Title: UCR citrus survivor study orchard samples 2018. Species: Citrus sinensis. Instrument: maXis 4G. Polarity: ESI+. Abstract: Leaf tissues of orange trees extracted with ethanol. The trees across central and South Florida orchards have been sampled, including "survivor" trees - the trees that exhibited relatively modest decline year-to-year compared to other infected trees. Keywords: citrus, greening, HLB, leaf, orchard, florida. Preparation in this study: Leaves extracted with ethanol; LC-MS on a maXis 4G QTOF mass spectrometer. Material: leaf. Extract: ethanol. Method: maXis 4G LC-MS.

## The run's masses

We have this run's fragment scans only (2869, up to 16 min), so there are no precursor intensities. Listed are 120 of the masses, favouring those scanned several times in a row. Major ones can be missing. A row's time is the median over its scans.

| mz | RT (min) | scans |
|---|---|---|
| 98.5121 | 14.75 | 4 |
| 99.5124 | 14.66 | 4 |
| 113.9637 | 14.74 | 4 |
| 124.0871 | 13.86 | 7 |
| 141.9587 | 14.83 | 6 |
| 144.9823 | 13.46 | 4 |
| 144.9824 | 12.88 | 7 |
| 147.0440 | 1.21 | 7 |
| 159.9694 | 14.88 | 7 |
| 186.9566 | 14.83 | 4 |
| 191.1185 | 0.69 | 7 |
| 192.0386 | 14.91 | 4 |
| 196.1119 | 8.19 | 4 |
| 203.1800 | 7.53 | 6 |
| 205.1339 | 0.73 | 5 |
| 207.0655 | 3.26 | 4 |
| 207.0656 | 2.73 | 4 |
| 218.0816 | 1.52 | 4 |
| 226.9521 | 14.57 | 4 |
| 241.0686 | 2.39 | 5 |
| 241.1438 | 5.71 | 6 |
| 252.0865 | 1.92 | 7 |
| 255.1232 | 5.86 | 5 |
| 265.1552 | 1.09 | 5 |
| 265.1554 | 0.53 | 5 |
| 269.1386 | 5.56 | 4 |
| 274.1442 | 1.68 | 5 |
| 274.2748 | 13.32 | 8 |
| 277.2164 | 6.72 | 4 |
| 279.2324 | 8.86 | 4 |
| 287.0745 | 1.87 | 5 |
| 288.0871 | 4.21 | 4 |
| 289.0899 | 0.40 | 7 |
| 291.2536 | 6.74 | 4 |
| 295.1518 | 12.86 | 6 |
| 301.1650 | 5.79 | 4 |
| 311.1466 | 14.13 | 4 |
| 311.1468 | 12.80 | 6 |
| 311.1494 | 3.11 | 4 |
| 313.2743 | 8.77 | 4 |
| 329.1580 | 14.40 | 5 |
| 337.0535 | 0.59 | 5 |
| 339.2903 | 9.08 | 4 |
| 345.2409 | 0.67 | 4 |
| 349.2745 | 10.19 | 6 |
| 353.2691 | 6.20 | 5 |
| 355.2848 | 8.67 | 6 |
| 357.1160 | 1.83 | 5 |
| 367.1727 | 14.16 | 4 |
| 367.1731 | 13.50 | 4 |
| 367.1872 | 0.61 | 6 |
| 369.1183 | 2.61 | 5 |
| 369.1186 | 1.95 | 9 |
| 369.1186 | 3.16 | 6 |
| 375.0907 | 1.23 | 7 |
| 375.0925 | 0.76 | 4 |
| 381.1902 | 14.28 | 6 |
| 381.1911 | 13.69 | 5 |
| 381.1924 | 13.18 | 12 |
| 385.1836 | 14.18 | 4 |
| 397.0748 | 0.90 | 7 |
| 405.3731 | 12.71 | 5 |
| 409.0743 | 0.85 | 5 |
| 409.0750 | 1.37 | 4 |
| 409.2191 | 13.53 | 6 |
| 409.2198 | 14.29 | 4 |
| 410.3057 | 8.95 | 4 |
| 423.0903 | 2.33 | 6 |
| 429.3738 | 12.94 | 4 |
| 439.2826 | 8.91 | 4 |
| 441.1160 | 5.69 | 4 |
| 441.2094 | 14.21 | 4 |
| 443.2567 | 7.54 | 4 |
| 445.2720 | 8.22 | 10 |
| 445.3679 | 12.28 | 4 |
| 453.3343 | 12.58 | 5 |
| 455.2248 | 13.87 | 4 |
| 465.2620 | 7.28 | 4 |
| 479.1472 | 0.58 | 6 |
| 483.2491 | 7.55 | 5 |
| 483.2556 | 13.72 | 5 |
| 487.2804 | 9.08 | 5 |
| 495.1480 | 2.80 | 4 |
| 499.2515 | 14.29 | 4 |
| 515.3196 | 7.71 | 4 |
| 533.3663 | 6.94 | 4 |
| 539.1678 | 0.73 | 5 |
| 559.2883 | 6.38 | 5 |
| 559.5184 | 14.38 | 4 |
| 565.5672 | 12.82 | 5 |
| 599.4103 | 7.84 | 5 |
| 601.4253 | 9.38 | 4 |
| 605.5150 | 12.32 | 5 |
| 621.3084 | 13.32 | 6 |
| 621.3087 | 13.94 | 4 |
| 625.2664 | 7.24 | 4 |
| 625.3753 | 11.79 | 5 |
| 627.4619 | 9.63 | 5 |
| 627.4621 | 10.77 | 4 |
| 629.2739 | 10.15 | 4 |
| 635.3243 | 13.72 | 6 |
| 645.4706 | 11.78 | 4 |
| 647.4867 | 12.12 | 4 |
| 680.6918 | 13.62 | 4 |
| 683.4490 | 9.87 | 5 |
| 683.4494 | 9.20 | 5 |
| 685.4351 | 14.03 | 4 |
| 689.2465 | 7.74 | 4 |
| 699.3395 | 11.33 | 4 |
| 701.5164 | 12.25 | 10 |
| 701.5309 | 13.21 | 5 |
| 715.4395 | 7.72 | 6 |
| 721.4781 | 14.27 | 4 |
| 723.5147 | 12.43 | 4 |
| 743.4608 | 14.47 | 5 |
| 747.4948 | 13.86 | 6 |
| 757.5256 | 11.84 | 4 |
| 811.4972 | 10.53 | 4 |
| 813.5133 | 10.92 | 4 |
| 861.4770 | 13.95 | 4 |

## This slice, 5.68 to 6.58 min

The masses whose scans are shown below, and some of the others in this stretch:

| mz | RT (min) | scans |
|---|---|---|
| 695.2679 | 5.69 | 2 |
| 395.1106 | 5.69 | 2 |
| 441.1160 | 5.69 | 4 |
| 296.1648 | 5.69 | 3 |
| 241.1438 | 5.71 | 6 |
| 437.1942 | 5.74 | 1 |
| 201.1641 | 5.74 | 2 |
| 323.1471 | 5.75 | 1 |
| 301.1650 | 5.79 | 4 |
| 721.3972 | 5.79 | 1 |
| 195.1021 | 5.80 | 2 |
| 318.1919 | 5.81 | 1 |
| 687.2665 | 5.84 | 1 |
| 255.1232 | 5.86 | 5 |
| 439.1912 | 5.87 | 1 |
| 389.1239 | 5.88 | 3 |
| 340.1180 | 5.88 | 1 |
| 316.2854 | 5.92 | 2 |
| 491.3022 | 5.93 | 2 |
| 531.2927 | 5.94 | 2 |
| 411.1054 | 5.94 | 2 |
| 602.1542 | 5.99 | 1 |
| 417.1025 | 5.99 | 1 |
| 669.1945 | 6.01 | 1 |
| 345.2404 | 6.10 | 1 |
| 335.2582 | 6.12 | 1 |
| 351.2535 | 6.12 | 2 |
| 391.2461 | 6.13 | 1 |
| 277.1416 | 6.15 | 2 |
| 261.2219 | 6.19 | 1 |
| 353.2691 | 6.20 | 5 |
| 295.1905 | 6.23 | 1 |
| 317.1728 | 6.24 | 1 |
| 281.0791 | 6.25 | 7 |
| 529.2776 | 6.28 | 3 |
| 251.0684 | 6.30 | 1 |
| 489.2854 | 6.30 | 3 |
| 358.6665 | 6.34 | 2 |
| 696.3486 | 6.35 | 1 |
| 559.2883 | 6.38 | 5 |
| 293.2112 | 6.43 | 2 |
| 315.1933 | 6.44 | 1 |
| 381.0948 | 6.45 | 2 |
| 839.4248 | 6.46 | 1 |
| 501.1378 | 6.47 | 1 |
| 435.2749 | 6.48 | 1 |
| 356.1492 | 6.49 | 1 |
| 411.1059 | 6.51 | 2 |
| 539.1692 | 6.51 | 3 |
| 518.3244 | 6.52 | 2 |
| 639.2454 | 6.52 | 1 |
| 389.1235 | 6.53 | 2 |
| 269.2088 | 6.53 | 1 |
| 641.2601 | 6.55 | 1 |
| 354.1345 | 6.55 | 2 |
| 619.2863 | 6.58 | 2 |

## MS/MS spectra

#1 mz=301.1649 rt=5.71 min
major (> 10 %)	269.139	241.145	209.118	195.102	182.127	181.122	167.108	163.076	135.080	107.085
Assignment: C15H25O6+; most likely C15H24O6 as [M+H]+. No structure assigned.
Peak formulas, by exact mass:
  107.085 C8H11+ loss of C7H14O6
  135.080 C9H11O+ loss of C6H14O5
  163.076 C10H11O2+
  167.108 C10H15O2+ loss of C5H10O4
  181.122 C11H17O2+ loss of C4H8O4
  195.102 C11H15O3+ loss of C4H10O3
  209.118 C12H17O3+ loss of C3H8O3
  241.145 C13H21O4+ loss of C2H4O2
  269.139 C14H21O5+ loss of CH4O

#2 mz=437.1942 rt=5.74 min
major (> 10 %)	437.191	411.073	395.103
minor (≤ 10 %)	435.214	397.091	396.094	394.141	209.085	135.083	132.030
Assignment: Best ion formula, uncertain: C24H30NaO6+. This scan alone may not settle the call.

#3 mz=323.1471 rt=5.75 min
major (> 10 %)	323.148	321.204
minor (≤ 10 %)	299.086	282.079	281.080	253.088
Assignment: Composition C15H24NaO6+; not identified further. Another ion of the same compound would help confirm this.

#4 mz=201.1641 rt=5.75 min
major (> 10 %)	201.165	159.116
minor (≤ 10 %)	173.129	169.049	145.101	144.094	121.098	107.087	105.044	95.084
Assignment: Composition C15H21+; not identified further.

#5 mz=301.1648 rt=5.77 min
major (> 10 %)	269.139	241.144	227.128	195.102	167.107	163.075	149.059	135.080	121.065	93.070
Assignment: C15H25O6+; most likely C15H24O6 as [M+H]+. No structure assigned.
Peak formulas, by exact mass:
  93.070 C7H9+
  121.065 C8H9O+ loss of C7H16O5
  135.080 C9H11O+ loss of C6H14O5
  149.059 C9H9O2+
  163.075 C10H11O2+
  167.107 C10H15O2+ loss of C5H10O4
  195.102 C11H15O3+ loss of C4H10O3
  227.128 C12H19O4+ loss of C3H6O2
  241.144 C13H21O4+ loss of C2H4O2
  269.139 C14H21O5+ loss of CH4O

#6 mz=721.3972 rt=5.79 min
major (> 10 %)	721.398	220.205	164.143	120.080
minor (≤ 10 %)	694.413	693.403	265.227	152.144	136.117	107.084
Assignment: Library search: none. Formula: undetermined. Precursor loses CO to 693.403. By mass alone: 164.143 C11H18N+, 152.144 C10H18N+, 120.080 C8H10N+. Commonly read as 120.080 (phenylalanine immonium), though other structures fit.

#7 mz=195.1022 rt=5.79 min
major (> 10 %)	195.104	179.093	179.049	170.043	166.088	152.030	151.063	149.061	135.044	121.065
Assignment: Best ion formula, uncertain: C11H15O3+. Much of the strong signal is not assigned to this ion.

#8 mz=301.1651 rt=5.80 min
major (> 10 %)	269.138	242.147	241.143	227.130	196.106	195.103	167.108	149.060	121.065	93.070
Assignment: C15H25O6+; most likely C15H24O6 as [M+H]+. No structure assigned.
Peak formulas, by exact mass:
  93.070 C7H9+
  121.065 C8H9O+ loss of C7H16O5
  149.060 C9H9O2+
  167.108 C10H15O2+ loss of C5H10O4
  195.103 C11H15O3+ loss of C4H10O3
  241.143 C13H21O4+ loss of C2H4O2
  269.138 C14H21O5+ loss of CH4O

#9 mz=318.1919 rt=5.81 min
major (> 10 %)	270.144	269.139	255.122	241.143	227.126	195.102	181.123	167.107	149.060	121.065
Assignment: Appears at about the same time as scan 1, and the two masses fit one molecule, C15H24O6, as [M+H]+ there and [M+NH4]+ here. The ion is then C15H28NO6+.
Peak formulas, by exact mass:
  121.065 C8H9O+
  149.060 C9H9O2+
  167.107 C10H15O2+ loss of C5H13NO4
  181.123 C11H17O2+ loss of C4H11NO4
  241.143 C13H21O4+ loss of C2H7NO2
  255.122 C13H19O5+
  269.139 C14H21O5+

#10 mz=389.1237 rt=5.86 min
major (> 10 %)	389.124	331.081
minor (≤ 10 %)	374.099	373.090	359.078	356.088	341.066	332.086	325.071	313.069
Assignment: [M+H]+ of C20H20O8: Artemetin, COc1ccc(-c2oc3cc(OC)c(OC)c(O)c3c(=O)c2OC)cc1OC, or an isomer much like it. Class: Flavonoids.
Peak formulas, by exact mass:
  325.071 C18H13O6+
  331.081 C17H15O7+ loss of C3H6O
  341.066 C18H13O7+
  356.088 C19H16O7+•
  374.099 C19H18O8+•
  389.124 C20H21O8+ (precursor)
Candidates for C20H20O8 [M+H]+, with the chance of each:
  Artemetin, COc1ccc(-c2oc3cc(OC)c(OC)c(O)c3c(=O)c2OC)cc1OC 0.21
  none of these 0.79

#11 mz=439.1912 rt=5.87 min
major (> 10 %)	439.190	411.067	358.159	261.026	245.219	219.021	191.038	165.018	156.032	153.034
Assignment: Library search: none. Formula: undetermined.

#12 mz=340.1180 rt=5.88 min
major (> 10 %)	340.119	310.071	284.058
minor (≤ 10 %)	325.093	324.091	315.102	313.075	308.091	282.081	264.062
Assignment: Best ion formula, uncertain: C19H18NO5+.

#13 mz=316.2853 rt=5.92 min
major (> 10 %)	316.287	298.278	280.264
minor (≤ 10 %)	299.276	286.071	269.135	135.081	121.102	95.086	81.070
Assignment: Best ion formula, uncertain: C18H38NO3+.

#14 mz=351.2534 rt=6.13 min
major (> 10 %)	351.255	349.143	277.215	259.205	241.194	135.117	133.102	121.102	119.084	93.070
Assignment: C21H35O4+; most likely C21H34O4 as [M+H]+. No structure assigned.
Peak formulas, by exact mass:
  93.070 C7H9+
  121.102 C9H13+
  133.102 C10H13+
  135.117 C10H15+
  259.205 C18H27O+ loss of C3H8O3
  277.215 C18H29O2+ loss of C3H6O2
  351.255 C21H35O4+ (precursor)

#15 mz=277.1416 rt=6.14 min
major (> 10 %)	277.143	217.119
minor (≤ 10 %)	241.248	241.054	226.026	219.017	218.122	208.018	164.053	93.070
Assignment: Best ion formula, uncertain: C14H22NaO4+.

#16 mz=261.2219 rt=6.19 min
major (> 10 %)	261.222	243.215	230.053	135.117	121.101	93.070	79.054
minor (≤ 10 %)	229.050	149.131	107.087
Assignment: Composition C18H29O+; not identified further. May be an in-source fragment.

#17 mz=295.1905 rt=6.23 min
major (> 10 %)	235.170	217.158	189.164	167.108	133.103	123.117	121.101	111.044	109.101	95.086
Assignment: C17H27O4+; most likely C17H26O4 as [M+H]+. No structure assigned.
Peak formulas, by exact mass:
  95.086 C7H11+
  109.101 C8H13+ loss of C9H14O4
  111.044 C6H7O2+ loss of C11H20O2
  121.101 C9H13+ loss of C8H14O4
  123.117 C9H15+ loss of C8H12O4
  167.108 C10H15O2+ loss of C7H12O2
  189.164 C14H21+ loss of C3H6O4
  217.158 C15H21O+ loss of C2H6O3
  235.170 C15H23O2+ loss of C2H4O2

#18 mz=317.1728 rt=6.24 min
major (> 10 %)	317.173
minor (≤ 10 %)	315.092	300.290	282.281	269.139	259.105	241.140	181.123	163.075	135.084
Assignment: Comes out with scan 17, and together they fit one molecule, C17H26O4, as [M+H]+ there and [M+Na]+ here. That would make the ion C17H26NaO4+.

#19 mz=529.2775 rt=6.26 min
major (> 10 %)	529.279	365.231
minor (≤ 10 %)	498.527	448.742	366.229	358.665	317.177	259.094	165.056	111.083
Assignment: Best ion formula, uncertain: C28H42NaO8+. This scan alone may not settle the call.
Peak formulas, by exact mass:
  259.094 C13H16NaO4+
  365.231 C19H34NaO5+ loss of C9H8O3
  529.279 C28H42NaO8+ (precursor)
Candidates for C28H42O8 [M+Na]+, with the chance of each:
  C=C1CC2OC3C4C(CC(C)C(OC(=O)CCC)C24)C(C)COC3(C)C(OC(C)=O)CC1OC(C)=O 0.14
  klyxumollin A, C=C1C(OC(C)=O)C(OC(C)=O)C(C(C)C)C2C1C1CC(C)C(=O)CCC(C)(OC(=O)CCC)C2O1 0.06
  none of these 0.80

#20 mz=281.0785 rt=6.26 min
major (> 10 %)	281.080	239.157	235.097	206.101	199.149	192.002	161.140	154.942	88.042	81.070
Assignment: Best ion formula, uncertain: C15H14NaO4+. This scan alone may not settle the call.

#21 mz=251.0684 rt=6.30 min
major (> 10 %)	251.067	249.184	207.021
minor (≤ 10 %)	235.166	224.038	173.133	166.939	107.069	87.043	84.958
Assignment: Composition C14H12NaO3+; not identified further. Another ion of the same compound would help confirm this.

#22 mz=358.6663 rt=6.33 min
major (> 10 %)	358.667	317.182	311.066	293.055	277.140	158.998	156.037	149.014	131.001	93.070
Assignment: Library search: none. Formula: undetermined. By mass alone: 93.070 C7H9+.

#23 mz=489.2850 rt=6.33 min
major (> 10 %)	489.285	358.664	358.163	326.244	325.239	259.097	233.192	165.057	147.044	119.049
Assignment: Best ion formula, uncertain: C28H41O7+. This scan alone may not settle the call.

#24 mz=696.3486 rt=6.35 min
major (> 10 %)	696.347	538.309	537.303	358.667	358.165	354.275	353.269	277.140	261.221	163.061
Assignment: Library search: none. Formula: undetermined.

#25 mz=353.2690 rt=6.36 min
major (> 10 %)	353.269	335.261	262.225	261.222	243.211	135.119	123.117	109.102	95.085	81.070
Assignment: Composition C21H37O4+; not identified further. Class: Fatty Acyls.
Peak formulas, by exact mass:
  81.070 C6H9+
  95.085 C7H11+
  109.102 C8H13+
  123.117 C9H15+
  243.211 C18H27+
  261.222 C18H29O+ loss of C3H8O3
  353.269 C21H37O4+ (precursor)

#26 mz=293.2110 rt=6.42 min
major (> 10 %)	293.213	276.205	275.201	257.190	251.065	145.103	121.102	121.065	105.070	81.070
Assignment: C18H29O3+; most likely C18H28O3 as [M+H]+. No structure assigned.
Peak formulas, by exact mass:
  81.070 C6H9+
  105.070 C8H9+ loss of C10H20O3
  121.065 C8H9O+ loss of C10H20O2
  121.102 C9H13+ loss of C9H16O3
  257.190 C18H25O+ loss of 2 H2O
  275.201 C18H27O2+ loss of H2O
  293.213 C18H29O3+ (precursor)

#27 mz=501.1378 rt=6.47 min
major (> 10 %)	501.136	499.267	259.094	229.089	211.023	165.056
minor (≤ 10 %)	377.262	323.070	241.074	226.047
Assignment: Best ion formula, uncertain: C23H26NaO11+.

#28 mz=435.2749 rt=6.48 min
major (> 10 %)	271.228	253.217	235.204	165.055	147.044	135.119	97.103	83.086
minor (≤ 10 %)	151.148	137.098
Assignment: Best ion formula, uncertain: C25H39O6+.
Peak formulas, by exact mass:
  83.086 C6H11+
  147.044 C9H7O2+
  151.148 C11H19+
  165.055 C9H9O3+
  253.217 C16H29O2+ loss of C9H10O4
  271.228 C16H31O3+ loss of C9H8O3

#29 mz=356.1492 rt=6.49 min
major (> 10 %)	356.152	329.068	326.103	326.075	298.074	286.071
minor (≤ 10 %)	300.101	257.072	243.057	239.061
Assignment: Tentatively repirinast, Cc1ccc2c([nH]c(=O)c3c(=O)cc(C(=O)OCCC(C)C)oc32)c1C (C20H21NO5, [M+H]+).

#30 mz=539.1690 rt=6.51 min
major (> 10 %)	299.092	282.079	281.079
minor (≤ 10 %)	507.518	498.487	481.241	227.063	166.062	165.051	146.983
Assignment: Composition C30H28NaO8+; not identified further.
Peak formulas, by exact mass:
  281.079 C15H14NaO4+
  299.092 C17H15O5+

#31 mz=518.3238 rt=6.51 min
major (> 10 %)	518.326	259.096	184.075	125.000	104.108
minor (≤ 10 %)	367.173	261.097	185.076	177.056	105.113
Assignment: Fragments are those of a lysophosphatidylcholine. Mass fits LPC 18:3, C26H48NO7P, as [M+H]+. The chain is known only by its carbons and double bonds.
Peak formulas, by exact mass:
  104.108 C5H14NO+
  125.000 C2H6O4P+
  177.056 C10H9O3+
  259.096 C15H15O4+
  518.326 C26H49NO7P+ (precursor)

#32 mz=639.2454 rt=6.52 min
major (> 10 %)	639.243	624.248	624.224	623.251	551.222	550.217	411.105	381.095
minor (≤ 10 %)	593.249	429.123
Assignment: Best ion formula, uncertain: C35H35N4O8+. This scan alone may not settle the call.

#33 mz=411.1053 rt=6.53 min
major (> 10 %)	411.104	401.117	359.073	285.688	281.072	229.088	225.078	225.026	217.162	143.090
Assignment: Composition C20H20NaO8+; not identified further. Another ion of the same compound would help confirm this. Much of the strong signal is not assigned to this ion.

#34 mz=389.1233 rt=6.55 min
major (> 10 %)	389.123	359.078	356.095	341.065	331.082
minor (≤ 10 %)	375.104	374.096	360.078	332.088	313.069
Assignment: C20H21O8+; most likely C20H20O8 as [M+H]+. No structure assigned. Class: Flavonoids.
Peak formulas, by exact mass:
  331.082 C17H15O7+ loss of C3H6O
  341.065 C18H13O7+
  359.078 C18H15O8+ loss of C2H6
  389.123 C20H21O8+ (precursor)

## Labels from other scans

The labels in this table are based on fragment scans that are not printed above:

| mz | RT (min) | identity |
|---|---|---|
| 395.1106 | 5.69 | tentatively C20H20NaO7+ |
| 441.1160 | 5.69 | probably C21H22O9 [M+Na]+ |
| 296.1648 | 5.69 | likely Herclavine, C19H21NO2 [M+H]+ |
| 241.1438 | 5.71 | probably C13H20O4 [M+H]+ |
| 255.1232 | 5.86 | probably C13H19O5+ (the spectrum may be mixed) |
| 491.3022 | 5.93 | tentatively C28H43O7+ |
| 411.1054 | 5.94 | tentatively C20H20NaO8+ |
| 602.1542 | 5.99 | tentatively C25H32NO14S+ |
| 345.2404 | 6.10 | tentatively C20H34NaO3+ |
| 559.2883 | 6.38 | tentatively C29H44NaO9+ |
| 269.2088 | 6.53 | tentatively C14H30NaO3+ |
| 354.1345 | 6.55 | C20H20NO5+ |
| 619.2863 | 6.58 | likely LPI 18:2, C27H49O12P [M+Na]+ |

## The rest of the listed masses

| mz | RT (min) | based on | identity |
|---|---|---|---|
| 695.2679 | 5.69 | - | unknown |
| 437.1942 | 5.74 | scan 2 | tentatively C24H30NaO6+ |
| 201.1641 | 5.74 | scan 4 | probably C15H21+ |
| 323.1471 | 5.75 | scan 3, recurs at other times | probably C15H24NaO6+ (perhaps background, or a peak's tail) |
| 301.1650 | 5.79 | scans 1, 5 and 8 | probably C15H24O6 [M+H]+ |
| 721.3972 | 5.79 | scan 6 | unknown |
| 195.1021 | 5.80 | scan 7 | tentatively C11H15O3+ (the spectrum may be mixed) |
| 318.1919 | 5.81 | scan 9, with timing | probably [M+NH4]+ of the molecule that gives 301.1650 (C15H24O6) |
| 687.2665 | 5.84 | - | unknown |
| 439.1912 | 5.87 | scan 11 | unknown |
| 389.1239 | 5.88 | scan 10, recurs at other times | Artemetin or an isomer, C20H20O8 [M+H]+ (perhaps background, or a peak's tail) |
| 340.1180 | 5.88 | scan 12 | tentatively C19H18NO5+ |
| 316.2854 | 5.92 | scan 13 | tentatively C18H38NO3+ |
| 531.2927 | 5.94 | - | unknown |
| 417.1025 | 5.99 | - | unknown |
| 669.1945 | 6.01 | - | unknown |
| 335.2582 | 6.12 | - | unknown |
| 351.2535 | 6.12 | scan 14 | probably C21H34O4 [M+H]+ |
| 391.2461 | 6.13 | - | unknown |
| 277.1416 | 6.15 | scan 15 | tentatively C14H22NaO4+ |
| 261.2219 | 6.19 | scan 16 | probably C18H29O+ |
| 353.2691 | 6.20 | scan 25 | C21H37O4+ |
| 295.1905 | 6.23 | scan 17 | probably C17H26O4 [M+H]+ |
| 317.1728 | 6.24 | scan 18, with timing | probably [M+Na]+ of the molecule that gives 295.1905 (C17H26O4) |
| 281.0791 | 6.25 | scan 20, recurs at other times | tentatively C15H14NaO4+ (perhaps background, or a peak's tail) |
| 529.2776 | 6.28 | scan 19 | tentatively C28H42NaO8+ |
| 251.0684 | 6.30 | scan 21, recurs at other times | probably C14H12NaO3+ (perhaps background, or a peak's tail) |
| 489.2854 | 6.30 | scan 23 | tentatively C28H41O7+ |
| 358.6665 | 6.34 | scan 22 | unknown |
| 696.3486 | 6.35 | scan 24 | unknown |
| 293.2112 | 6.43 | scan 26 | probably C18H28O3 [M+H]+ |
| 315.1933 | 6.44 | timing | probably [M+Na]+ of the molecule that gives 293.2112 (C18H28O3) |
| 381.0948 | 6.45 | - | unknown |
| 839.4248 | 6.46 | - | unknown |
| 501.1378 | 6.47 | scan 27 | tentatively C23H26NaO11+ |
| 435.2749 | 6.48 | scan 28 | tentatively C25H39O6+ |
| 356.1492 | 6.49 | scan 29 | tentatively repirinast, C20H21NO5 [M+H]+ |
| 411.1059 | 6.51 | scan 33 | probably C20H20NaO8+ (the spectrum may be mixed) |
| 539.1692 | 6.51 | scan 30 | C30H28NaO8+ |
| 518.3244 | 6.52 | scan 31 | LPC 18:3, C26H48NO7P [M+H]+ |
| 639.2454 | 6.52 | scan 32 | tentatively C35H35N4O8+ |
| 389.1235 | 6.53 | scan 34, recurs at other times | probably C20H20O8 [M+H]+ (perhaps background, or a peak's tail) |
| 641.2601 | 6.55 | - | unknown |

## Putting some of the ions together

- At 5.79 min, 2 masses probably come from one molecule, C15H24O6: 301.1650 [M+H]+ and 318.1919 [M+NH4]+.
- At 6.23 min, 2 masses probably come from one molecule, C17H26O4: 295.1905 [M+H]+ and 317.1728 [M+Na]+.
- At 6.43 min, 2 masses probably come from one molecule, C18H28O3: 293.2112 [M+H]+ and 315.1933 [M+Na]+.